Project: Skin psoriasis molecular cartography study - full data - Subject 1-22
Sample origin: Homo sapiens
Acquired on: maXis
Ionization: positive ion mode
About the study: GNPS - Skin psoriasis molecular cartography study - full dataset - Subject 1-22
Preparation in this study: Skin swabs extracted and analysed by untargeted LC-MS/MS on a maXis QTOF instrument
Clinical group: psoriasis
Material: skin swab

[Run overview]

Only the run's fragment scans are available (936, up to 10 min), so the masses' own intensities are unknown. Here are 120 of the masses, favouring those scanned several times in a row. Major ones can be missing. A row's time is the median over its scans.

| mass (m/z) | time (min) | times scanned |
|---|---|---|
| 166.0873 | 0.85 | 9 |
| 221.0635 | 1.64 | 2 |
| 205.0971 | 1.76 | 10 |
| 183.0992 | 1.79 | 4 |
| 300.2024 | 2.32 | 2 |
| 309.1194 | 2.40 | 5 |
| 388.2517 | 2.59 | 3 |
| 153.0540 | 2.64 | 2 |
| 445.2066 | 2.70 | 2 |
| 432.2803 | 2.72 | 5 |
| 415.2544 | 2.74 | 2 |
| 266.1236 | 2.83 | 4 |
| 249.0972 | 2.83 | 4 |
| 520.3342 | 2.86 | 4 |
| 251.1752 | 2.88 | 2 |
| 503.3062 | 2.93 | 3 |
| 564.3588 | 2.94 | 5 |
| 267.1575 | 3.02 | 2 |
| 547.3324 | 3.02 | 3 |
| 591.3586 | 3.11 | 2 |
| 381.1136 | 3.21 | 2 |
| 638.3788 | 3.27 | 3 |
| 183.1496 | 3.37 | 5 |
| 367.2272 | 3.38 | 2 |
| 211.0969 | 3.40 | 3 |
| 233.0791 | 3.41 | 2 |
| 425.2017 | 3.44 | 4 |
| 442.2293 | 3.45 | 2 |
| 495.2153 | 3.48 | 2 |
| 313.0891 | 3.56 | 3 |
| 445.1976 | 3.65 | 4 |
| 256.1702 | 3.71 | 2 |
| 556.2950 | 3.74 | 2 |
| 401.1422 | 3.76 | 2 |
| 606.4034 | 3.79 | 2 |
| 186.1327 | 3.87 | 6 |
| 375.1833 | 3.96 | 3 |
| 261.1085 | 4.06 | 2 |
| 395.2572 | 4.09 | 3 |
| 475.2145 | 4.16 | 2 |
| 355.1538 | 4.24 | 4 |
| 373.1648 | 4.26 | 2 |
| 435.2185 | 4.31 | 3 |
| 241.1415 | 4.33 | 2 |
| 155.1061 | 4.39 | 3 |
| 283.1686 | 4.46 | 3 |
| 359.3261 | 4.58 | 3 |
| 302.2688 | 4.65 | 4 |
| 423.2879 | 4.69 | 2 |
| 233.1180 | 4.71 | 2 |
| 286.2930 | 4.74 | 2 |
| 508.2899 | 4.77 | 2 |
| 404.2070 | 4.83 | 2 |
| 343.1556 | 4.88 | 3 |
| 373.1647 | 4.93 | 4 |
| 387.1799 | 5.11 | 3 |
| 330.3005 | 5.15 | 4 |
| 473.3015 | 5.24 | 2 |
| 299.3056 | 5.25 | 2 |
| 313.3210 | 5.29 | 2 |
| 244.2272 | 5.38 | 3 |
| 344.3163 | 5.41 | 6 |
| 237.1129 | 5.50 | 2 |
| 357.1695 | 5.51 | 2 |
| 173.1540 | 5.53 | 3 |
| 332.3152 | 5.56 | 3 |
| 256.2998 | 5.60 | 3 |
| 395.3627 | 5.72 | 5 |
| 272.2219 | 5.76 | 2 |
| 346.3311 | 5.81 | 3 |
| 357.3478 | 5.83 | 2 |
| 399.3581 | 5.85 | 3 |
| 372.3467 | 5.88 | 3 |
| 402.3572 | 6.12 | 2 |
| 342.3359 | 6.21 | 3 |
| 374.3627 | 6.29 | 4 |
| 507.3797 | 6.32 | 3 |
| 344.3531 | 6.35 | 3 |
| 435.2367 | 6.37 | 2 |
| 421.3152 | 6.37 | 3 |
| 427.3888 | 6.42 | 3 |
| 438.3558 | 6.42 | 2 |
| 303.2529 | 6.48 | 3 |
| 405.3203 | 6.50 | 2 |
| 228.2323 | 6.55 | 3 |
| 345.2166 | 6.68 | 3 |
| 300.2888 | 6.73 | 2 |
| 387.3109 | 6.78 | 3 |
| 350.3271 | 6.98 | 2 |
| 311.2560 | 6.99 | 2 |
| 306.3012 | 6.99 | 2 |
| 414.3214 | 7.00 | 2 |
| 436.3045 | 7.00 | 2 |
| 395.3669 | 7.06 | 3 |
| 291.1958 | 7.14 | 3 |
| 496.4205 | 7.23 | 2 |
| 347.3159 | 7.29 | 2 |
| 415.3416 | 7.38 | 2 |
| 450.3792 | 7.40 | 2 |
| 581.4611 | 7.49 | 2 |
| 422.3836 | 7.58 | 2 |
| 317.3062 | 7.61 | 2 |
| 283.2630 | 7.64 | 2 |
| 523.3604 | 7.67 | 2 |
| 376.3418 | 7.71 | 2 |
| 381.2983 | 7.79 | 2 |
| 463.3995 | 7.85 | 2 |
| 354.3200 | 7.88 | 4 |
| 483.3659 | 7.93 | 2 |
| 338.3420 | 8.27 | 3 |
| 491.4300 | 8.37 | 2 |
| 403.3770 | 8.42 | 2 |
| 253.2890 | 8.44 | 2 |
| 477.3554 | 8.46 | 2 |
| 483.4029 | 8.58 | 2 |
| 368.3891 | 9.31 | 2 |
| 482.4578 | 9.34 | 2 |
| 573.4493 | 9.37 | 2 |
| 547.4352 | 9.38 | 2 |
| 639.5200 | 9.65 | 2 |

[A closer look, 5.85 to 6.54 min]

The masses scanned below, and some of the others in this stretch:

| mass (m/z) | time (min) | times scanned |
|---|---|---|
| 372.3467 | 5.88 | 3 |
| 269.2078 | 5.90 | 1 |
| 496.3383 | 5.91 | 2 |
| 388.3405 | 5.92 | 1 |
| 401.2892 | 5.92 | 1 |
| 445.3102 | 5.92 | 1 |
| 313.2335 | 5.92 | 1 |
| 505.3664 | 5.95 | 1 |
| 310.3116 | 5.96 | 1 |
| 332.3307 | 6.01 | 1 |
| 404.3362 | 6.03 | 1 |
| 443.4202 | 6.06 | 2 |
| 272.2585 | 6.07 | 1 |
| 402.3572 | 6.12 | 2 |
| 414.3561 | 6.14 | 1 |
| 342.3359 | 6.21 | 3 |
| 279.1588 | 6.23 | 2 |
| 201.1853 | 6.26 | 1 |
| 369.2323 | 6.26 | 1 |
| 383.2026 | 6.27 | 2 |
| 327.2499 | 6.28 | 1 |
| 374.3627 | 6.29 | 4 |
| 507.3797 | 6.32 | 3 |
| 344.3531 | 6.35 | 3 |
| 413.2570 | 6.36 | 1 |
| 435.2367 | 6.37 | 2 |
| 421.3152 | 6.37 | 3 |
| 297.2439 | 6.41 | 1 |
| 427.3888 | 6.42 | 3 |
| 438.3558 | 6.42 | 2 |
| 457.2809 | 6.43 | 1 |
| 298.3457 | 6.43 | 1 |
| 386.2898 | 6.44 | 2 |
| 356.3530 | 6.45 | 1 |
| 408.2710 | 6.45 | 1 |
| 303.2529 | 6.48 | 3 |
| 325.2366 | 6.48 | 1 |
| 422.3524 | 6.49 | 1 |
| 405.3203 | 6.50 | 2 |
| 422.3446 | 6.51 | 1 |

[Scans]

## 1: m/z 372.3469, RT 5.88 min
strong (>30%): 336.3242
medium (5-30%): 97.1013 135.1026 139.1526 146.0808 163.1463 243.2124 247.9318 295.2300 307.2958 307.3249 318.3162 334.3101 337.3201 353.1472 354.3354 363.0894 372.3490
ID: Ion formula C22H46NO3+; adduct and structure open. Estimated probability 0.97.
Assigned peaks: 97.1013: C7H13+ | 135.1026: C6H15O3+ | 146.0808: C6H12NO3+ | 318.3162: C22H40N+ | 336.3242: C22H42NO+ | 354.3354: C22H44NO2+ | 372.3490: C22H46NO3+ (precursor)
Candidates for C22H45NO3 [M+H]+, with the chance of each: 16-(5-hydroxy-6-methylpiperidin-2-yl)hexadecane-2,13-diol, CC(O)CCCCCCCCCCC(O)CCCC1CCC(O)C(C)N1 (6%) | 12-hydroxy-N-(2-hydroxyethyl)icosanamide, CCCCCCCCC(O)CCCCCCCCCCC(=O)NCCO (4%) | not listed (90%)

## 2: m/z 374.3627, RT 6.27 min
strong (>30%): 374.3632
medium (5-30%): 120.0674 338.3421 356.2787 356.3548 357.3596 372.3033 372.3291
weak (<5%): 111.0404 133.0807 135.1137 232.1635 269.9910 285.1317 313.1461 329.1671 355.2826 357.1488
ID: Ion formula probably C22H48NO3+.

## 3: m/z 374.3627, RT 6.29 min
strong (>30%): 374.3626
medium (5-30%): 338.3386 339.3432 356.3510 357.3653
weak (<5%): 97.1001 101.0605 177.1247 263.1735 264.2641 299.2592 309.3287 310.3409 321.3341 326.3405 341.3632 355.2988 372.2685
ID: Ion formula probably C22H48NO3+.

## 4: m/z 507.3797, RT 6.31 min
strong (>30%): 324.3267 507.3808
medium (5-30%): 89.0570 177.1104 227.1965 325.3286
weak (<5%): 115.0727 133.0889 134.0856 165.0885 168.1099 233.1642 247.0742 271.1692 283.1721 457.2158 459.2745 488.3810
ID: Ion formula probably C26H55N2O5S+. A better scan would help confirm this. Estimated probability 0.73.
Assigned peaks: 324.3267: C21H42NO+ | 507.3808: C26H55N2O5S+ (precursor)
Candidates, with the chance of each: CCCCCCCCCCCCCCCCCC(=O)NCCC[N+](C)(C)CC(O)CS(=O)(=O)[O-] as [M+H]+ (30%) | CC(C)CCCCCCCCCCCCCCC(=O)NCCC[N+](C)(C)CC(O)CS(=O)(=O)O as [M]+ (7%) | not listed (63%)

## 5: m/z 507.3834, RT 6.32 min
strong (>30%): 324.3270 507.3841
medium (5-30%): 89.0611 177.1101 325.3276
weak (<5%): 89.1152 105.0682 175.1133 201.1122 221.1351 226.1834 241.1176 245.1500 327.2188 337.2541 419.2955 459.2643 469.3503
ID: Likely formula C26H54N2O5S ([M+H]+, ion C26H55N2O5S+). Estimated probability 0.75.
Assigned peaks: 324.3270: C21H42NO+ | 507.3841: C26H55N2O5S+ (precursor)
Candidates, with the chance of each: CCCCCCCCCCCCCCCCCC(=O)NCCC[N+](C)(C)CC(O)CS(=O)(=O)[O-] as [M+H]+ (48%) | CC(C)CCCCCCCCCCCCCCC(=O)NCCC[N+](C)(C)CC(O)CS(=O)(=O)O as [M]+ (11%) | not listed (41%)

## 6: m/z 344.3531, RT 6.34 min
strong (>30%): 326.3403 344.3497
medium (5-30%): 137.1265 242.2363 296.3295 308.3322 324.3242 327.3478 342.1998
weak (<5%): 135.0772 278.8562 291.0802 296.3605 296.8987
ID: Losses from the precursor: 2 H2O to 308.3322. Tentative formulas, best first: C21H46NO2+, score 0.91. If right, neutral C21H45NO2, [M+H]+. Under C21H46NO2+: assigned product ions: 326.3403 C21H44NO+, 308.3322 C21H42N+, 296.3295 C20H42N+. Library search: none.

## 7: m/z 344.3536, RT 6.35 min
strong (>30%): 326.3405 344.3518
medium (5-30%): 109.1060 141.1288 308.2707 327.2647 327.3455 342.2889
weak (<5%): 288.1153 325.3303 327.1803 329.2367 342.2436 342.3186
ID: Ion formula probably C21H46NO2+. A better scan would help confirm this. Estimated probability 0.77.
Assigned peaks: 141.1288: C9H17O+ | 326.3405: C21H44NO+ | 344.3518: C21H46NO2+ (precursor)

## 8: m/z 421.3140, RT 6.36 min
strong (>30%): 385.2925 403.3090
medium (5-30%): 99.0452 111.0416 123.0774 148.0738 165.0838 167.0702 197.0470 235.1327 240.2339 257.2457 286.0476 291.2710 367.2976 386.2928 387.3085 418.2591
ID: Ion formula probably C22H45O7+. A better scan would help confirm this.

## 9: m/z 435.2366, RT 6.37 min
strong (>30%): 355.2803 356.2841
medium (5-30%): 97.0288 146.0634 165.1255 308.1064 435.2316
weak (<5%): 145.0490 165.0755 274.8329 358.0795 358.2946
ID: Likely formula C19H40O7S ([M+Na]+, ion C19H40NaO7S+). Estimated probability 0.87. Likely class: Organic sulfuric acids and derivatives.
Assigned peaks: 97.0288: C5H5O2+ | 145.0490: C6H9O4+ | 165.1255: C9H18NaO+ | 355.2803: C19H40NaO4+
Candidates for C19H40O7S [M+Na]+, with the chance of each: 2-[2-(2-tridecoxyethoxy)ethoxy]ethyl hydrogen sulfate, CCCCCCCCCCCCCOCCOCCOCCOS(=O)(=O)O (40%) | not listed (60%)

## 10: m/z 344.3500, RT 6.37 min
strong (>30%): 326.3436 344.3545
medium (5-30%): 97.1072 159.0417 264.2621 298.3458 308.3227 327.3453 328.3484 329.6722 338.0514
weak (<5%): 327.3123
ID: Ion formula probably C21H46NO2+. A better scan would help confirm this.

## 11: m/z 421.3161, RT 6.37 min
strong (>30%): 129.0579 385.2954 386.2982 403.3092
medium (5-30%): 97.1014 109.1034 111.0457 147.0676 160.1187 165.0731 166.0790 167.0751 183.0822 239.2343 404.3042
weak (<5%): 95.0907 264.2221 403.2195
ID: Ion formula probably C22H45O7+. A better scan would help confirm this.

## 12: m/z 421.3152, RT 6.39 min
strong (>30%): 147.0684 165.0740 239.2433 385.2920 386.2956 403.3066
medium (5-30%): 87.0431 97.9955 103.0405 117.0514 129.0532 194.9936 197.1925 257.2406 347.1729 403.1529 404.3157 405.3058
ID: Likely formula C22H44O7 ([M+H]+, ion C22H45O7+). Much of the strong signal is not assigned to this ion.

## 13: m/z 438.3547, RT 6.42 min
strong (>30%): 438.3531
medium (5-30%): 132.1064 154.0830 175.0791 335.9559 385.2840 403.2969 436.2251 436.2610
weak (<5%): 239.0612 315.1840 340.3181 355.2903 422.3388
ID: Ion formula probably C24H49NNaO4+. Another ion of the same compound would help confirm this.

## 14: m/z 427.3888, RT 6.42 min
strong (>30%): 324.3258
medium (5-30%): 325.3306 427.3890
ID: Tentatively carboxymethyl-dimethyl-[3-(octadecanoylamino)propyl]azanium, CCCCCCCCCCCCCCCCCC(=O)NCCC[N+](C)(C)CC(=O)[O-] or a related isomer (C25H50N2O3, [M+H]+). Estimated probability 0.69.
Assigned peaks: 324.3258: C21H42NO+ | 427.3890: C25H51N2O3+ (precursor)

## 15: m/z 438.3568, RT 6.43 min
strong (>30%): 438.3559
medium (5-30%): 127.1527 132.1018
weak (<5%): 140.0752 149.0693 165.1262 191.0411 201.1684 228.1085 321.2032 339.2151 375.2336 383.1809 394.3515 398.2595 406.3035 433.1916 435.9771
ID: Ion formula probably C24H49NNaO4+. Another ion of the same compound would help confirm this.

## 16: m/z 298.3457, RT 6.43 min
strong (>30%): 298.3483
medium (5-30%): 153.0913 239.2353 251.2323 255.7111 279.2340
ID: Ion formula probably C20H44N+. A better scan would help confirm this.

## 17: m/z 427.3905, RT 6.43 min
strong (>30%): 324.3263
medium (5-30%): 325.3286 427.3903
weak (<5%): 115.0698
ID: Tentatively carboxymethyl-dimethyl-[3-(octadecanoylamino)propyl]azanium, CCCCCCCCCCCCCCCCCC(=O)NCCC[N+](C)(C)CC(=O)[O-] or a related isomer (C25H50N2O3, [M+H]+). Estimated probability 0.60.
Assigned peaks: 324.3263: C21H42NO+ | 427.3903: C25H51N2O3+ (precursor)

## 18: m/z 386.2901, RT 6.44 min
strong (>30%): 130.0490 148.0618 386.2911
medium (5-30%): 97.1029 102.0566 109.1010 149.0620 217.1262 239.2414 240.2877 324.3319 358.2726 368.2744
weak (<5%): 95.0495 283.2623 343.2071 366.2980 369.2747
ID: Ion formula probably C21H40NO5+. A better scan would help confirm this. Estimated probability 0.78.
Assigned peaks: 109.1010: C8H13+ | 130.0490: C5H8NO3+ | 148.0618: C5H10NO4+ | 283.2623: C18H35O2+ | 386.2911: C21H40NO5+ (precursor)

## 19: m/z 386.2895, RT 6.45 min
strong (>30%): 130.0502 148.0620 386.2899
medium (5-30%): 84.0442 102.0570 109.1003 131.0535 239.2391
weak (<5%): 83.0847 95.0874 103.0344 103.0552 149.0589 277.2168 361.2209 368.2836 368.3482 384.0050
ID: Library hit: CCCCCCCCCCCCCCCC(=O)NC(CCC(=O)O)C(=O)O; C21H39NO5; [M+H]+. Chain, branch and double-bond positions are not determined.
Assigned peaks: 83.0847: C6H11+ | 84.0442: C4H6NO+ | 103.0552: C8H7+ | 109.1003: C8H13+ | 130.0502: C5H8NO3+ | 148.0620: C5H10NO4+ | 149.0589: C9H9O2+ | 239.2391: C16H31O+ | 386.2899: C21H40NO5+ (precursor)

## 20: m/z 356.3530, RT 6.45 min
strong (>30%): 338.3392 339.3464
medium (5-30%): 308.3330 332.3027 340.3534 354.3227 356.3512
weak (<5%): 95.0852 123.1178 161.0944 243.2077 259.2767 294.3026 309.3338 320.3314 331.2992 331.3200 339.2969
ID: Likely formula C22H45NO2 ([M+H]+, ion C22H46NO2+).

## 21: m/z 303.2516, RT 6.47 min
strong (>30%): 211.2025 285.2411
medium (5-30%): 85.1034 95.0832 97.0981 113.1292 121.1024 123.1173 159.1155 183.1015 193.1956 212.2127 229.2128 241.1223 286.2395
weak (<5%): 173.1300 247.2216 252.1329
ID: Probably MG 14:0, C17H34O4, as [M+H]+. A better scan would help confirm this. Estimated probability 0.85.
Assigned peaks: 121.1024: C9H13+ | 123.1173: C9H15+ | 193.1956: C14H25+ | 285.2411: C17H33O3+

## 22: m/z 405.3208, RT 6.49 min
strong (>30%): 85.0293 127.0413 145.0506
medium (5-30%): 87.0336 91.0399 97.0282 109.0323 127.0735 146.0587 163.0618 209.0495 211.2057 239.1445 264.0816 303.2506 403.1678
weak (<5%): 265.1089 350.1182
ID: Ion formula probably C22H45O6+. Another ion of the same compound would help confirm this. Estimated probability 0.61.
Assigned peaks: 85.0293: C4H5O2+ | 91.0399: C3H7O3+ | 97.0282: C5H5O2+ | 145.0506: C6H9O4+ | 211.2057: C14H27O+

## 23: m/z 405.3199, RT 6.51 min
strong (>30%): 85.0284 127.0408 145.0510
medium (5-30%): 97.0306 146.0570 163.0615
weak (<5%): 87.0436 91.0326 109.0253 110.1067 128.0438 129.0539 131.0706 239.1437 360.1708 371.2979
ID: Tentatively 2-hexadecoxy-6-(hydroxymethyl)oxane-3,4,5-triol, CCCCCCCCCCCCCCCCOC1OC(CO)C(O)C(O)C1O or a related isomer (C22H44O6, [M+H]+). Estimated probability 0.55. Likely class: Fatty Acyls.
Assigned peaks: 85.0284: C4H5O2+ | 145.0510: C6H9O4+ | 163.0615: C6H11O5+

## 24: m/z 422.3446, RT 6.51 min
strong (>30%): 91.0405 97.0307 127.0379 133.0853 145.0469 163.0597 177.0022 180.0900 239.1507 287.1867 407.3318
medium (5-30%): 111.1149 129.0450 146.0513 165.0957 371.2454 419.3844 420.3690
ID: Appears at about the same time as scan 23, and the two masses fit one molecule, C22H44O6, as [M+H]+ there and [M+NH4]+ here. The ion is then C22H48NO6+.

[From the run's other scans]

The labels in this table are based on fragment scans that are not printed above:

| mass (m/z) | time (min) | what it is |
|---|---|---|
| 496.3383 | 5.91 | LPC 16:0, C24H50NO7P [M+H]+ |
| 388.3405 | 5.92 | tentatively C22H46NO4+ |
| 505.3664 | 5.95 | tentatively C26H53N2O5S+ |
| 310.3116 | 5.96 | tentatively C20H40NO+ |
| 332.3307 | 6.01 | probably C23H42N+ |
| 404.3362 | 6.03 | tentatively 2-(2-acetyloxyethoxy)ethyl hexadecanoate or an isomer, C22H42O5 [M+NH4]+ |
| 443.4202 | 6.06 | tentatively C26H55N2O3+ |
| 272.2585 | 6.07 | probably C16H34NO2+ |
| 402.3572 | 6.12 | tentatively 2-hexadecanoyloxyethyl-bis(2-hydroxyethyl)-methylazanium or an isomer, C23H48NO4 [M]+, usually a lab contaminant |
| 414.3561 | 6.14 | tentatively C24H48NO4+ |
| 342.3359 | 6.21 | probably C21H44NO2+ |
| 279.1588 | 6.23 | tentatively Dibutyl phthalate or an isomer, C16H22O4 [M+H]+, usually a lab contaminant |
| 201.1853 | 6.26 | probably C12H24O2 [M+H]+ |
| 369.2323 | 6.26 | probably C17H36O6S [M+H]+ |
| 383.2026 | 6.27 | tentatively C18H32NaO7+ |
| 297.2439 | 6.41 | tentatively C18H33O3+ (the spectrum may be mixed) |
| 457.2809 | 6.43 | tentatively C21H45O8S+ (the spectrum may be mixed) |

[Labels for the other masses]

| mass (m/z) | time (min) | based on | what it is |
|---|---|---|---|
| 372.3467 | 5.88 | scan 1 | C22H46NO3+ |
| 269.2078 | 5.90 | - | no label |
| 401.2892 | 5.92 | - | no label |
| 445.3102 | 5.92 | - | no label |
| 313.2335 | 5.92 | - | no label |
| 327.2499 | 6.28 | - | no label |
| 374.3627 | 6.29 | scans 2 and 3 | tentatively C22H48NO3+ |
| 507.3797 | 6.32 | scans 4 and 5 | probably C26H54N2O5S [M+H]+ |
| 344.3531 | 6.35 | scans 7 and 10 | tentatively C21H46NO2+ |
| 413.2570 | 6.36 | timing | probably [M+H]+ of the molecule that gives 435.2367 (C19H40O7S) |
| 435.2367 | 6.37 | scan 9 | probably C19H40O7S [M+Na]+ |
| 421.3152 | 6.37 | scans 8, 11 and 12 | probably C22H44O7 [M+H]+ (the spectrum may be mixed) |
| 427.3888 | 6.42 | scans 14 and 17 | tentatively carboxymethyl-dimethyl-[3-(octadecanoylamino)propyl]azanium or an isomer, C25H50N2O3 [M+H]+, usually a lab contaminant |
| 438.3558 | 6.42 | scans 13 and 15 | tentatively C24H49NNaO4+ |
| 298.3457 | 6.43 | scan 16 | tentatively C20H44N+ |
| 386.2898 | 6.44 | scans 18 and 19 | putatively CCCCCCCCCCCCCCCC(=O)NC(CCC(=O)O)C(=O)O or an isomer, C21H39NO5 [M+H]+ |
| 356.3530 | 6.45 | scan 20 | probably C22H45NO2 [M+H]+ |
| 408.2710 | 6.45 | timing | probably [M+Na]+ of the molecule that gives 386.2898 (putatively CCCCCCCCCCCCCCCC(=O)NC(CCC(=O)O)C(=O)O or an isomer) |
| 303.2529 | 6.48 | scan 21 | likely MG 14:0, C17H34O4 [M+H]+ |
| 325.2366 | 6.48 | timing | probably [M+Na]+ of the molecule that gives 303.2529 (likely MG 14:0) |
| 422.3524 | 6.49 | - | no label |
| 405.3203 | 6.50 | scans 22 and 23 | tentatively 2-hexadecoxy-6-(hydroxymethyl)oxane-3,4,5-triol or an isomer, C22H44O6 [M+H]+ |
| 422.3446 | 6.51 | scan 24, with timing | probably [M+NH4]+ of the molecule that gives 405.3203 (C22H44O6) |

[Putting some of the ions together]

- At 6.37 min, 2 masses probably come from one molecule, C19H40O7S: 435.2367 [M+Na]+ and 413.2570 [M+H]+.
- At 6.44 min, 2 masses probably come from one molecule, putatively CCCCCCCCCCCCCCCC(=O)NC(CCC(=O)O)C(=O)O or an isomer (C21H39NO5): 386.2898 [M+H]+ and 408.2710 [M+Na]+.
- At 6.48 min, 2 masses probably come from one molecule, likely MG 14:0 (C17H34O4): 303.2529 [M+H]+ and 325.2366 [M+Na]+.
- At 6.50 min, 2 masses probably come from one molecule, tentatively 2-hexadecoxy-6-(hydroxymethyl)oxane-3,4,5-triol or an isomer (C22H44O6): 405.3203 [M+H]+ and 422.3446 [M+NH4]+.